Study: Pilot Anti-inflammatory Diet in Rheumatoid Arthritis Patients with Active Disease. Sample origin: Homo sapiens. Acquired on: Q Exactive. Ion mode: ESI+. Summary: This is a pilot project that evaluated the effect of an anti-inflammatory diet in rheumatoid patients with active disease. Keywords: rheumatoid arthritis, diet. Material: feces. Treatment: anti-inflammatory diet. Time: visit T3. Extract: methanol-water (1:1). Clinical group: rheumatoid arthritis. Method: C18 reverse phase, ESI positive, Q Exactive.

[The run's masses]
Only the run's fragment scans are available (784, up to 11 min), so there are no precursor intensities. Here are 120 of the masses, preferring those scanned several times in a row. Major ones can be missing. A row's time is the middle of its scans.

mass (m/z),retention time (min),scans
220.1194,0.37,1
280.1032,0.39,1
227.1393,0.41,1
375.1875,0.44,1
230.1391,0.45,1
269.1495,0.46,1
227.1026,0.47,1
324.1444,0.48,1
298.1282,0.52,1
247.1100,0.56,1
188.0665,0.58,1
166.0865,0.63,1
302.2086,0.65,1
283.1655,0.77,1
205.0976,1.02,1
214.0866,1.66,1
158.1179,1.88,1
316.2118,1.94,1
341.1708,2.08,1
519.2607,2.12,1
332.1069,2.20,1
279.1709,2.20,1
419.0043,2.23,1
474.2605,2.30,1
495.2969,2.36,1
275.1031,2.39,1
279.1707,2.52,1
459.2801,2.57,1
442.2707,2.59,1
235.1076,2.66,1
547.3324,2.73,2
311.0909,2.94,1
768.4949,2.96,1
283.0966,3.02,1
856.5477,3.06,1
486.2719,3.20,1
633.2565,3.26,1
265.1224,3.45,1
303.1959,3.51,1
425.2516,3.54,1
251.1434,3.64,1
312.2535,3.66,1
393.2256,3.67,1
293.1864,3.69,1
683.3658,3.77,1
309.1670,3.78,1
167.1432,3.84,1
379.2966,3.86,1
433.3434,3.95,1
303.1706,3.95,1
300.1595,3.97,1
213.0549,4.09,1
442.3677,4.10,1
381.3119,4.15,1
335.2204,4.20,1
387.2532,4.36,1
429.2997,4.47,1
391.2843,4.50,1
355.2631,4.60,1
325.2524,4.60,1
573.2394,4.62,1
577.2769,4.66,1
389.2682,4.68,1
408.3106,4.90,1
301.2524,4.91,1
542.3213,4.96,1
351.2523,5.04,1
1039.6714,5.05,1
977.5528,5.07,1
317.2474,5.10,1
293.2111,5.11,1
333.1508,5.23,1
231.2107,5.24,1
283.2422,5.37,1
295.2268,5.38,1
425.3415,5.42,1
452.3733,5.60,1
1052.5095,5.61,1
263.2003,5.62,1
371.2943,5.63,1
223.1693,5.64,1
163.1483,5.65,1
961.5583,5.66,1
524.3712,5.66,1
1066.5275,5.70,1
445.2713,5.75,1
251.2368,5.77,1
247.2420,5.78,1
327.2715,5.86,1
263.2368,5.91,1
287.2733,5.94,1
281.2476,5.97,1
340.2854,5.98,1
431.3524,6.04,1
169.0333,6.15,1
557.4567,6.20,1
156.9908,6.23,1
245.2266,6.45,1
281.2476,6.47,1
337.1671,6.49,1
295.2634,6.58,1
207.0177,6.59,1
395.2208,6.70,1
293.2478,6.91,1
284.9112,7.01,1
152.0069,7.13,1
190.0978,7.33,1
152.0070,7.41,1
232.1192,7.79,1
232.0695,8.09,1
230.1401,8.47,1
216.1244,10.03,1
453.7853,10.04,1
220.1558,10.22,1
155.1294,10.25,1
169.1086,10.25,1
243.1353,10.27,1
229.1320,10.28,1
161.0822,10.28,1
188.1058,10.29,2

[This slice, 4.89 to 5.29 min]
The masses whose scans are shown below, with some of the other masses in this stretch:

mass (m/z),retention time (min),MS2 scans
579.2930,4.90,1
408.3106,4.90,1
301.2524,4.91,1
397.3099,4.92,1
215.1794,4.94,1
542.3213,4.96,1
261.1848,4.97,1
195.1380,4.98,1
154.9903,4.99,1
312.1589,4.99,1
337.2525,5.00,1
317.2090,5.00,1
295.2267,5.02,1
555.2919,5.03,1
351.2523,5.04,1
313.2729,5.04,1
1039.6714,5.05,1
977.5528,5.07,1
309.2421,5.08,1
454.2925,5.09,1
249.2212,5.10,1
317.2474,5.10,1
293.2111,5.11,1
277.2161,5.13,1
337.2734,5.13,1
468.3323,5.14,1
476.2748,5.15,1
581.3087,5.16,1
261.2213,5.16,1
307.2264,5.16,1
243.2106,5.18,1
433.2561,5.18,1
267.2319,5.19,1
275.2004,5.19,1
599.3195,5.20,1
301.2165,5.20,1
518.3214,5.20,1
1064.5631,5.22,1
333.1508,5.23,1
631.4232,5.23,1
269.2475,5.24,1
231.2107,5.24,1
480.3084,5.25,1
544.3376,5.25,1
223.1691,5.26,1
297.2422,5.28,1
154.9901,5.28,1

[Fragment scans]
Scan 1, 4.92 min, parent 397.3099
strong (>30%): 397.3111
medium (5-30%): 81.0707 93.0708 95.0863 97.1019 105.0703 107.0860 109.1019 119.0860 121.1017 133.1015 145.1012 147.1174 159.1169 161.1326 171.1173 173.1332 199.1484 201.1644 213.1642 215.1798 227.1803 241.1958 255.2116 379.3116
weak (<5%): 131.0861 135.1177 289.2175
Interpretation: The ion is C27H41O2+. Confidence 1.00. Class: Steroids and steroid derivatives.
Chance of each structure:
3beta,7alpha-Dihydroxy-5-cholestenoate, CC(CCCC(C)C1CCC2C3C(O)C=C4CC(O)CCC4(C)C3CCC12C)C(=O)O as [M+H-2H2O]+: 0.22
CC(CCCC(C)C1CCC2C3C=CC4=CC(O)CCC4(C)C3CCC12C)C(=O)O as [M+H-H2O]+: 0.04
3beta,4beta-dihydroxycholest-5-en-26-oate, CC(CCCC(C)C1CCC2C3CC=C4C(O)C(O)CCC4(C)C3CCC12C)C(=O)O as [M+H-2H2O]+: 0.04
none of these: 0.70
Peak assignments:
397.3111 = precursor
289.2175 = C19H29O2+
255.2116 = C19H27+
241.1958 = C18H25+
227.1803 = C17H23+
215.1798 = C16H23+
213.1642 = C16H21+
201.1644 = C15H21+
199.1484 = C15H19+
173.1332 = C13H17+
171.1173 = C13H15+
161.1326 = C12H17+
159.1169 = C12H15+
147.1174 = C11H15+
145.1012 = C11H13+
135.1177 = C10H15+
133.1015 = C10H13+
131.0861 = C10H11+
121.1017 = C9H13+
119.0860 = C9H11+
109.1019 = C8H13+
107.0860 = C8H11+
105.0703 = C8H9+
97.1019 = C7H13+
95.0863 = C7H11+
93.0708 = C7H9+
81.0707 = C6H9+

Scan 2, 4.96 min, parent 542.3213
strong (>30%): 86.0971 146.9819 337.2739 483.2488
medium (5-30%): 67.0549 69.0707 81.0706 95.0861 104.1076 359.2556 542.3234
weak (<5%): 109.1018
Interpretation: C26H50NNaO7P+; most likely C26H50NO7P as [M+Na]+. No structure assigned. Confidence 0.98.
Peak assignments:
542.3234 = precursor
483.2488 = C23H41NaO7P+ (loss of C3H9N)
359.2556 = C21H36NaO3+
337.2739 = C21H37O3+
146.9819 = C2H5NaO4P+
109.1018 = C8H13+
104.1076 = C5H14NO+
95.0861 = C7H11+
86.0971 = C5H12N+
81.0706 = C6H9+
69.0707 = C5H9+
67.0549 = C5H7+

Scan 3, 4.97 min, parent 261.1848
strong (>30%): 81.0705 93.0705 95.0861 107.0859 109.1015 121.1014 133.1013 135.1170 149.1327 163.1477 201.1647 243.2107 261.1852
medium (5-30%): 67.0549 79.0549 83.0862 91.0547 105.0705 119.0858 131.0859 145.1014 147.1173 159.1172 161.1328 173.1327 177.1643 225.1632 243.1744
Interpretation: The ion is C17H25O2+. Possibly formed in the source. Confidence 1.00.
Peak assignments:
261.1852 = precursor
243.1744 = C17H23O+ (loss of H2O)
201.1647 = C15H21+ (loss of C2H4O2)
177.1643 = C13H21+ (loss of C4H4O2)
173.1327 = C13H17+ (loss of C4H8O2)
163.1477 = C12H19+ (loss of C5H6O2)
161.1328 = C12H17+
159.1172 = C12H15+
149.1327 = C11H17+
147.1173 = C11H15+
145.1014 = C11H13+
135.1170 = C10H15+
133.1013 = C10H13+
131.0859 = C10H11+
121.1014 = C9H13+
119.0858 = C9H11+
109.1015 = C8H13+
107.0859 = C8H11+
105.0705 = C8H9+
95.0861 = C7H11+
93.0705 = C7H9+
91.0547 = C7H7+
83.0862 = C6H11+
81.0705 = C6H9+
79.0549 = C6H7+
67.0549 = C5H7+

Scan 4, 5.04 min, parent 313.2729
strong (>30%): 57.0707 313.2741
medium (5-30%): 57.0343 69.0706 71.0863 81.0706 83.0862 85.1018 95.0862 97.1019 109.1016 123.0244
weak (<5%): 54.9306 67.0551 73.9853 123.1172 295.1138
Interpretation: The ion is C19H37O3+. Possibly formed in the source. Confidence 1.00.
Peak assignments:
313.2741 = precursor
123.1172 = C9H15+
109.1016 = C8H13+
97.1019 = C7H13+
95.0862 = C7H11+
85.1018 = C6H13+
83.0862 = C6H11+
81.0706 = C6H9+
71.0863 = C5H11+
69.0706 = C5H9+
67.0551 = C5H7+
57.0707 = C4H9+
57.0343 = C3H5O+

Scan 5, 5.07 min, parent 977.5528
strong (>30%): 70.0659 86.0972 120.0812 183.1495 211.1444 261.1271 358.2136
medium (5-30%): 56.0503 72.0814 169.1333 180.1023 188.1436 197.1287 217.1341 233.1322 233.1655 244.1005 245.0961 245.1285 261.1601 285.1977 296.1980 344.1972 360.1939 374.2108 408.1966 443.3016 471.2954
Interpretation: C51H77N8O9S+; most likely C51H76N8O9S as [M+H]+. No structure assigned. Confidence 0.91. Class: Carboxylic acids and derivatives.
Chance of each structure for C51H76N8O9S [M+H]+:
Cyclolinopeptide E, CCC(C)C1NC(=O)C(Cc2ccccc2)NC(=O)C(C(C)CC)NC(=O)C2CCCN2C(=O)C(Cc2ccccc2)NC(=O)C(C(C)C)NC(=O)C(C(C)CC)NC(=O)C(CC[S+](C)[O-])NC1=O: 0.19
CCC(C)C1N=C(O)C(Cc2ccccc2)N=C(O)C(CC(C)C)N=C(O)C2CCCN2C(=O)C(Cc2ccccc2)N=C(O)C(C(C)C)N=C(O)C(CC(C)C)N=C(O)C(CC[S+](C)[O-])N=C1O: 0.19
none of these: 0.62
Peak assignments:
296.1980 = C15H26N3O3+
285.1977 = C18H25N2O+
245.1285 = C14H17N2O2+
233.1655 = C14H21N2O+
217.1341 = C13H17N2O+
211.1444 = C11H19N2O2+
188.1436 = C13H18N+
183.1495 = C10H19N2O+
169.1333 = C9H17N2O+
120.0812 = C8H10N+
86.0972 = C5H12N+
72.0814 = C4H10N+
70.0659 = C4H8N+
56.0503 = C3H6N+

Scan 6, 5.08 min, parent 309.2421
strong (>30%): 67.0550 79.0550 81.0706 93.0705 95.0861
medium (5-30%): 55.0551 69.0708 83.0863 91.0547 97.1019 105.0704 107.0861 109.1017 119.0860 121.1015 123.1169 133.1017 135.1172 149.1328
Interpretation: The ion is C19H33O3+. Confidence 1.00.
Peak assignments:
149.1328 = C11H17+
135.1172 = C10H15+
133.1017 = C10H13+
123.1169 = C9H15+
121.1015 = C9H13+
119.0860 = C9H11+
109.1017 = C8H13+
107.0861 = C8H11+
105.0704 = C8H9+
97.1019 = C7H13+
95.0861 = C7H11+
93.0705 = C7H9+
91.0547 = C7H7+
83.0863 = C6H11+
81.0706 = C6H9+
79.0550 = C6H7+
69.0708 = C5H9+
67.0550 = C5H7+
55.0551 = C4H7+

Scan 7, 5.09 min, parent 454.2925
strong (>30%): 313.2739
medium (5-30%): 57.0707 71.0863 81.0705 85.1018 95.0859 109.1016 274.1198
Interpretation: Fragments are those of a lysophosphatidylethanolamine. Mass fits LPE 16:0, C21H44NO7P, as [M+H]+.
Peak assignments:
313.2739 = C19H37O3+
109.1016 = C8H13+
95.0859 = C7H11+
85.1018 = C6H13+
81.0705 = C6H9+
71.0863 = C5H11+
57.0707 = C4H9+

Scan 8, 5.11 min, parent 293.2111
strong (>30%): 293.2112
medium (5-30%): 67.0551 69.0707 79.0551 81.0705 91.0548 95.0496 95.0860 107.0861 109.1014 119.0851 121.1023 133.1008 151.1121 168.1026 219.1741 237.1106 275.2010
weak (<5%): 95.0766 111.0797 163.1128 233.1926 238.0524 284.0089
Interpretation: The ion is C18H29O3+. Confidence 0.99.
Peak assignments:
293.2112 = precursor
275.2010 = C18H27O2+ (loss of H2O)
219.1741 = C15H23O+ (loss of C3H6O2)
163.1128 = C11H15O+
151.1121 = C10H15O+
133.1008 = C10H13+
121.1023 = C9H13+
119.0851 = C9H11+
109.1014 = C8H13+
107.0861 = C8H11+
95.0860 = C7H11+
95.0496 = C6H7O+
91.0548 = C7H7+
81.0705 = C6H9+
79.0551 = C6H7+
69.0707 = C5H9+
67.0551 = C5H7+

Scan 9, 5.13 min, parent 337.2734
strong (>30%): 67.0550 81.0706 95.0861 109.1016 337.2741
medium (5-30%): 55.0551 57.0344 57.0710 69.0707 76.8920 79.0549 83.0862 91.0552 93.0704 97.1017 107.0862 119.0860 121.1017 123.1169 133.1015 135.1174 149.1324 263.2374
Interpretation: Tentatively the lipid MG 18:2 (C21H38O4, [M+H-H2O]+). Confidence 0.58.
Peak assignments:
337.2741 = precursor
263.2374 = C18H31O+ (loss of C3H6O2)
149.1324 = C11H17+
135.1174 = C10H15+
133.1015 = C10H13+
123.1169 = C9H15+
121.1017 = C9H13+
119.0860 = C9H11+
109.1016 = C8H13+
107.0862 = C8H11+
97.1017 = C7H13+
95.0861 = C7H11+
93.0704 = C7H9+
91.0552 = C7H7+
83.0862 = C6H11+
81.0706 = C6H9+
79.0549 = C6H7+
69.0707 = C5H9+
67.0550 = C5H7+
57.0710 = C4H9+
57.0344 = C3H5O+
55.0551 = C4H7+

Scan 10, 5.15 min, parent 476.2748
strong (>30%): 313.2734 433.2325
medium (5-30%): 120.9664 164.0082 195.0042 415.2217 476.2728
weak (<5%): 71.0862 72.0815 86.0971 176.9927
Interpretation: Elutes with scan 7, and together they fit one molecule, C21H44NO7P, as [M+H]+ there and [M+Na]+ here. [M+Na]+ of LPE 16:0, C21H44NO7P; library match, given at the level the spectrum supports.
Peak assignments:
476.2728 = precursor
433.2325 = C19H39NaO7P+ (loss of C2H5N)
415.2217 = C19H37NaO6P+ (loss of C2H7NO)
313.2734 = C19H37O3+
195.0042 = C3H9NaO6P+
176.9927 = C3H7NaO5P+
164.0082 = C2H8NNaO4P+

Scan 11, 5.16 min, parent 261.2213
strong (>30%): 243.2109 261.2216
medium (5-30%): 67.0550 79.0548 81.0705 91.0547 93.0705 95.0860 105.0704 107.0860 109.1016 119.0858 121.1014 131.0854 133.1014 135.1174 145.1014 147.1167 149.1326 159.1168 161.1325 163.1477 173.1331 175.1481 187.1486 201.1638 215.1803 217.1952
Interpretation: The ion is C18H29O+. Confidence 1.00. Class: Fatty Acyls.
Peak assignments:
261.2216 = precursor
243.2109 = C18H27+ (loss of H2O)
217.1952 = C16H25+ (loss of C2H4O)
215.1803 = C16H23+ (loss of C2H6O)
201.1638 = C15H21+ (loss of C3H8O)
187.1486 = C14H19+ (loss of C4H10O)
175.1481 = C13H19+ (loss of C5H10O)
173.1331 = C13H17+ (loss of C5H12O)
163.1477 = C12H19+ (loss of C6H10O)
161.1325 = C12H17+
159.1168 = C12H15+
149.1326 = C11H17+
147.1167 = C11H15+
145.1014 = C11H13+
135.1174 = C10H15+
133.1014 = C10H13+
131.0854 = C10H11+
121.1014 = C9H13+
119.0858 = C9H11+
109.1016 = C8H13+
107.0860 = C8H11+
105.0704 = C8H9+
95.0860 = C7H11+
93.0705 = C7H9+
91.0547 = C7H7+
81.0705 = C6H9+
79.0548 = C6H7+
67.0550 = C5H7+

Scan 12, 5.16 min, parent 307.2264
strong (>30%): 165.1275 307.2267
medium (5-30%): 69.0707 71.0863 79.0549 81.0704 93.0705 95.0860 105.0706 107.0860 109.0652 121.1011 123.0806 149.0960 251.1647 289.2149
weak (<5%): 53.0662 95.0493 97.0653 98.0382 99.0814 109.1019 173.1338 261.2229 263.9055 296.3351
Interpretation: The ion is C19H31O3+. Confidence 1.00.
Peak assignments:
307.2267 = precursor
261.2229 = C18H29O+ (loss of CH2O2)
251.1647 = C15H23O3+ (loss of C4H8)
173.1338 = C13H17+
165.1275 = C11H17O+
149.0960 = C10H13O+
123.0806 = C8H11O+
121.1011 = C9H13+
109.1019 = C8H13+
109.0652 = C7H9O+
107.0860 = C8H11+
105.0706 = C8H9+
99.0814 = C6H11O+
97.0653 = C6H9O+
95.0860 = C7H11+
95.0493 = C6H7O+
93.0705 = C7H9+
81.0704 = C6H9+
79.0549 = C6H7+
71.0863 = C5H11+
69.0707 = C5H9+

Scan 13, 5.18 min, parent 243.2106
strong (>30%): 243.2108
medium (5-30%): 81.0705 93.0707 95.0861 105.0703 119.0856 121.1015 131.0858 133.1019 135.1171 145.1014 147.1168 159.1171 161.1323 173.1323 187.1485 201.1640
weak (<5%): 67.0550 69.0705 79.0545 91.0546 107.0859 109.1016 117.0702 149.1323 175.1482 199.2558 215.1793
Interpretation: The ion is C18H27+. Confidence 1.00.
Peak assignments:
243.2108 = precursor
215.1793 = C16H23+ (loss of C2H4)
201.1640 = C15H21+ (loss of C3H6)
187.1485 = C14H19+ (loss of C4H8)
175.1482 = C13H19+ (loss of C5H8)
173.1323 = C13H17+ (loss of C5H10)
161.1323 = C12H17+ (loss of C6H10)
159.1171 = C12H15+ (loss of C6H12)
149.1323 = C11H17+ (loss of C7H10)
147.1168 = C11H15+ (loss of C7H12)
145.1014 = C11H13+ (loss of C7H14)
135.1171 = C10H15+
133.1019 = C10H13+
131.0858 = C10H11+
121.1015 = C9H13+
119.0856 = C9H11+
117.0702 = C9H9+
109.1016 = C8H13+
107.0859 = C8H11+
105.0703 = C8H9+
95.0861 = C7H11+
93.0707 = C7H9+
91.0546 = C7H7+
81.0705 = C6H9+
79.0545 = C6H7+
69.0705 = C5H9+
67.0550 = C5H7+

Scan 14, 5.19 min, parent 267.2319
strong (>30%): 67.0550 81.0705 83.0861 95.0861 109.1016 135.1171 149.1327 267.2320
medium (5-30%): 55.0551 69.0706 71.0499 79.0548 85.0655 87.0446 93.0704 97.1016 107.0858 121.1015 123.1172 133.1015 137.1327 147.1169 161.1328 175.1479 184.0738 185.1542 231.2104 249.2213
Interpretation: The ion is C17H31O2+. Confidence 0.99.
Peak assignments:
267.2320 = precursor
249.2213 = C17H29O+ (loss of H2O)
231.2104 = C17H27+ (loss of 2 H2O)
185.1542 = C11H21O2+ (loss of C6H10)
149.1327 = C11H17+
137.1327 = C10H17+
135.1171 = C10H15+
133.1015 = C10H13+
123.1172 = C9H15+
121.1015 = C9H13+
109.1016 = C8H13+
107.0858 = C8H11+
97.1016 = C7H13+
95.0861 = C7H11+
93.0704 = C7H9+
87.0446 = C4H7O2+
85.0655 = C5H9O+
83.0861 = C6H11+
81.0705 = C6H9+
79.0548 = C6H7+
71.0499 = C4H7O+
69.0706 = C5H9+
67.0550 = C5H7+
55.0551 = C4H7+

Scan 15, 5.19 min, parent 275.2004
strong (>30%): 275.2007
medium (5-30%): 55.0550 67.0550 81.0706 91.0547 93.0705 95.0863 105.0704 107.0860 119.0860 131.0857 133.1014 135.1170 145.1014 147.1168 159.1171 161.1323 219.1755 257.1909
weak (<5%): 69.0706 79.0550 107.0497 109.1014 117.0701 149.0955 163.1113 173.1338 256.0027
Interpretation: The ion is C18H27O2+. Confidence 1.00. Class: Fatty Acyls.
Peak assignments:
275.2007 = precursor
257.1909 = C18H25O+ (loss of H2O)
219.1755 = C15H23O+ (loss of C3H4O)
173.1338 = C13H17+
163.1113 = C11H15O+
161.1323 = C12H17+
159.1171 = C12H15+
147.1168 = C11H15+
145.1014 = C11H13+
135.1170 = C10H15+
133.1014 = C10H13+
131.0857 = C10H11+
119.0860 = C9H11+
117.0701 = C9H9+
109.1014 = C8H13+
107.0860 = C8H11+
107.0497 = C7H7O+
105.0704 = C8H9+
95.0863 = C7H11+
93.0705 = C7H9+
91.0547 = C7H7+
81.0706 = C6H9+
79.0550 = C6H7+
69.0706 = C5H9+
67.0550 = C5H7+
55.0550 = C4H7+

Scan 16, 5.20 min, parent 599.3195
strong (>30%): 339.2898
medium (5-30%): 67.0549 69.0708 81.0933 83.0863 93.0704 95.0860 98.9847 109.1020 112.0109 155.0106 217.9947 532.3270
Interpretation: Lipid LPI 18:1 (C27H51O12P, [M+H]+); chains and positions are not fixed. Confidence 0.91.
Peak assignments:
339.2898 = C21H39O3+
155.0106 = C3H8O5P+
109.1020 = C8H13+
98.9847 = H4O4P+
95.0860 = C7H11+
93.0704 = C7H9+
83.0863 = C6H11+
69.0708 = C5H9+
67.0549 = C5H7+

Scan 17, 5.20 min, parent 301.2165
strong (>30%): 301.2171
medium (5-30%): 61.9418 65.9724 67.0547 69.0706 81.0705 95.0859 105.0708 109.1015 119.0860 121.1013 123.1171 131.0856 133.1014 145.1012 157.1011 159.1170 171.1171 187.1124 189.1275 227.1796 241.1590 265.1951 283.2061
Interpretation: The ion is C20H29O2+. Confidence 1.00.
Peak assignments:
301.2171 = precursor
283.2061 = C20H27O+ (loss of H2O)
265.1951 = C20H25+ (loss of 2 H2O)
241.1590 = C17H21O+ (loss of C3H8O)
227.1796 = C17H23+ (loss of C3H6O2)
189.1275 = C13H17O+
187.1124 = C13H15O+
171.1171 = C13H15+
159.1170 = C12H15+
157.1011 = C12H13+
145.1012 = C11H13+
133.1014 = C10H13+
131.0856 = C10H11+
123.1171 = C9H15+
121.1013 = C9H13+
119.0860 = C9H11+
109.1015 = C8H13+
105.0708 = C8H9+
95.0859 = C7H11+
81.0705 = C6H9+
69.0706 = C5H9+
67.0547 = C5H7+

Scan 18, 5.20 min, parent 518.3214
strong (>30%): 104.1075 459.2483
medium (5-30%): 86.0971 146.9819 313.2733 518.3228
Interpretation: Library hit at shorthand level: LPC 16:0 | C24H50NO7P | [M+Na]+. The spectrum gives chain length, not branching or attachment site.
Peak assignments:
518.3228 = precursor
459.2483 = C21H41NaO7P+ (loss of C3H9N)
313.2733 = C19H37O3+
146.9819 = C2H5NaO4P+
104.1075 = C5H14NO+
86.0971 = C5H12N+

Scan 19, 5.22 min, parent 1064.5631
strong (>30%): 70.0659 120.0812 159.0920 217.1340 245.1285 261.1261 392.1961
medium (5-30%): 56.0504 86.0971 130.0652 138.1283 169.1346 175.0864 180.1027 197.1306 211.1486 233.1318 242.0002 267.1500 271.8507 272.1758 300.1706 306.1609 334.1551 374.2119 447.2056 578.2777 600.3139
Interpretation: [M+H]+ of C57H77N9O9S; a weak lead is CCC(C)C1NC(=O)C(Cc2c[nH]c3ccccc23)NC(=O)C(Cc2ccccc2)NC(=O)C(Cc2ccccc2)NC(=O)C2CCCN2C(=O)C(CC(C)C)NC(=O)C(CC(C)C)NC(=O)C(CC[S+](C)[O-])NC1=O or something close to it. Confidence 0.50. Class: Carboxylic acids and derivatives.
Chance of each structure for C57H77N9O9S [M+H]+:
CCC(C)C1NC(=O)C(Cc2c[nH]c3ccccc23)NC(=O)C(Cc2ccccc2)NC(=O)C(Cc2ccccc2)NC(=O)C2CCCN2C(=O)C(CC(C)C)NC(=O)C(CC(C)C)NC(=O)C(CC[S+](C)[O-])NC1=O: 0.16
Cyclolinopeptide D, CCC(C)C1NC(=O)C(Cc2c[nH]c3ccccc23)NC(=O)C(Cc2ccccc2)NC(=O)C(Cc2ccccc2)NC(=O)C2CCCN2C(=O)C(C(C)CC)NC(=O)C(C(C)CC)NC(=O)C(CC[S+](C)[O-])NC1=O: 0.10
CCC(C)C1NC(=O)C(CCSC)NC(=O)C(Cc2ccccc2)NC(=O)C2CCCN2C(=O)C(Cc2ccc(O)cc2)NC(=O)C(Cc2c[nH]c3ccccc23)NC(=O)C(CC(C)C)N(C)C(=O)C(C(C)C)NC1=O (in silico): 0.03
none of these: 0.71
Peak assignments:
272.1758 = C16H22N3O+
245.1285 = C14H17N2O2+
233.1318 = C10H21N2O2S+
217.1340 = C13H17N2O+
211.1486 = C16H19+
175.0864 = C10H11N2O+
169.1346 = C9H17N2O+
159.0920 = C10H11N2+
138.1283 = C9H16N+
130.0652 = C9H8N+
120.0812 = C8H10N+
86.0971 = C5H12N+
70.0659 = C4H8N+
56.0504 = C3H6N+

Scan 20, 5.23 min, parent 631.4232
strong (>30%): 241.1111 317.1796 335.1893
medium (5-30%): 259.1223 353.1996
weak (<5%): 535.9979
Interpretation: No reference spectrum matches. Candidate ion formulas, none certain: C36H60N2O5P+ 0.09.

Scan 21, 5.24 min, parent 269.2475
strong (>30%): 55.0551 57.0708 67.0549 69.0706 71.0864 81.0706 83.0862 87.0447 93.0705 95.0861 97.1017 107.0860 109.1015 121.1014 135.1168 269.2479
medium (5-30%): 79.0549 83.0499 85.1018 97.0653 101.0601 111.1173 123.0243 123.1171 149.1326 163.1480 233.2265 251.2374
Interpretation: The ion is C17H33O2+. Confidence 1.00.
Peak assignments:
269.2479 = precursor
251.2374 = C17H31O+ (loss of H2O)
233.2265 = C17H29+ (loss of 2 H2O)
135.1168 = C10H15+
123.1171 = C9H15+
121.1014 = C9H13+
111.1173 = C8H15+
109.1015 = C8H13+
107.0860 = C8H11+
101.0601 = C5H9O2+
97.1017 = C7H13+
97.0653 = C6H9O+
95.0861 = C7H11+
93.0705 = C7H9+
87.0447 = C4H7O2+
85.1018 = C6H13+
83.0862 = C6H11+
83.0499 = C5H7O+
81.0706 = C6H9+
79.0549 = C6H7+
71.0864 = C5H11+
69.0706 = C5H9+
67.0549 = C5H7+
57.0708 = C4H9+
55.0551 = C4H7+

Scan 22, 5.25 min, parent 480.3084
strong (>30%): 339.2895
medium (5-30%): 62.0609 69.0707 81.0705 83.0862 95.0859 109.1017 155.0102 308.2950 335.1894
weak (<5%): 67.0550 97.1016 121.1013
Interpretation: lysophosphatidylethanolamine; LPE 18:1; C23H46NO7P; [M+H]+.
Peak assignments:
339.2895 = C21H39O3+
308.2950 = C20H38NO+
155.0102 = C3H8O5P+
121.1013 = C9H13+
109.1017 = C8H13+
97.1016 = C7H13+
95.0859 = C7H11+
83.0862 = C6H11+
81.0705 = C6H9+
69.0707 = C5H9+
67.0550 = C5H7+
62.0609 = C2H8NO+

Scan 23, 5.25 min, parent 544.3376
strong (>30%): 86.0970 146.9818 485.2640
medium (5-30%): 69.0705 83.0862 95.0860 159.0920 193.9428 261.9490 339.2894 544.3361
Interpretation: C26H52NNaO7P+; most likely C26H52NO7P as [M+Na]+. No structure assigned. Confidence 0.95. Class: Glycerophospholipids.
Peak assignments:
544.3361 = precursor
485.2640 = C23H43NaO7P+ (loss of C3H9N)
146.9818 = C2H5NaO4P+
95.0860 = C7H11+
86.0970 = C5H12N+
83.0862 = C6H11+
69.0705 = C5H9+

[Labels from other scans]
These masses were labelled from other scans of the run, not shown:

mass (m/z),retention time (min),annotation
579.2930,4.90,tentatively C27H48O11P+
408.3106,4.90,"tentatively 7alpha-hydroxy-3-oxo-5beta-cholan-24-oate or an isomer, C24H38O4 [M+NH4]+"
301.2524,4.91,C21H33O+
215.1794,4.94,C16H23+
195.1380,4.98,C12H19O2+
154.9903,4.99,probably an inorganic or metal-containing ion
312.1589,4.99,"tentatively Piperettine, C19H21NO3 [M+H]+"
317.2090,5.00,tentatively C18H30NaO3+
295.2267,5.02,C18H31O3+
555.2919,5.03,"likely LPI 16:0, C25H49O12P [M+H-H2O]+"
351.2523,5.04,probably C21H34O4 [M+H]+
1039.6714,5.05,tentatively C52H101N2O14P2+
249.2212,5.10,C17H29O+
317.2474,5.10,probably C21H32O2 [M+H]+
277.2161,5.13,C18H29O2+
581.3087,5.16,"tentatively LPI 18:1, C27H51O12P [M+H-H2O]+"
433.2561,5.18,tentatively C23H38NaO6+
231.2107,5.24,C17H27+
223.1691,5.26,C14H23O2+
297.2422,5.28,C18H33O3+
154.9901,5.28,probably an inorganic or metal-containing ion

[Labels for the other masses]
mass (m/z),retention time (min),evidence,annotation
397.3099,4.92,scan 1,C27H41O2+
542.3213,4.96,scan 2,probably C26H50NO7P [M+Na]+
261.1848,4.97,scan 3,C17H25O2+
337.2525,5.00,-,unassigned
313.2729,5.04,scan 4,C19H37O3+
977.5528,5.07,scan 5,probably C51H76N8O9S [M+H]+
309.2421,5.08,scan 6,C19H33O3+
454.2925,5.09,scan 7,"LPE 16:0, C21H44NO7P [M+H]+"
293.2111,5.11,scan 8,C18H29O3+
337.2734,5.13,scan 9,"tentatively MG 18:2, C21H38O4 [M+H-H2O]+"
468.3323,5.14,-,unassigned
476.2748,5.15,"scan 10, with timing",probably [M+Na]+ of the molecule that gives 454.2925 (LPE 16:0)
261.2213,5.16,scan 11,C18H29O+
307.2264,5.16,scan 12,C19H31O3+
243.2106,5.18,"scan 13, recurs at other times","C18H27+ (perhaps background, or a peak's tail)"
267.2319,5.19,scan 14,C17H31O2+
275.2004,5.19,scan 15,C18H27O2+
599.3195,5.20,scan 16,"LPI 18:1, C27H51O12P [M+H]+"
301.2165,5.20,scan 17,C20H29O2+
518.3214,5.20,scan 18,"putatively LPC 16:0, C24H50NO7P [M+Na]+"
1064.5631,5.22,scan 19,"tentatively CCC(C)C1NC(=O)C(Cc2c[nH]c3ccccc23)NC(=O)C(Cc2ccccc2)NC(=O)C(Cc2ccccc2)NC(=O)C2CCCN2C(=O)C(CC(C)C)NC(=O)C(CC(C)C)NC(=O)C(CC[S+](C)[O-])NC1=O or an isomer, C57H77N9O9S [M+H]+"
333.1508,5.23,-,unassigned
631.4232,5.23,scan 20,unassigned
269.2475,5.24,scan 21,C17H33O2+
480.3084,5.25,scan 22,"LPE 18:1, C23H46NO7P [M+H]+"
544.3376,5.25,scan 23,probably C26H52NO7P [M+Na]+

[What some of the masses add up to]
- At 5.09 min, 2 masses probably come from one molecule, LPE 16:0 (C21H44NO7P): 454.2925 [M+H]+ and 476.2748 [M+Na]+.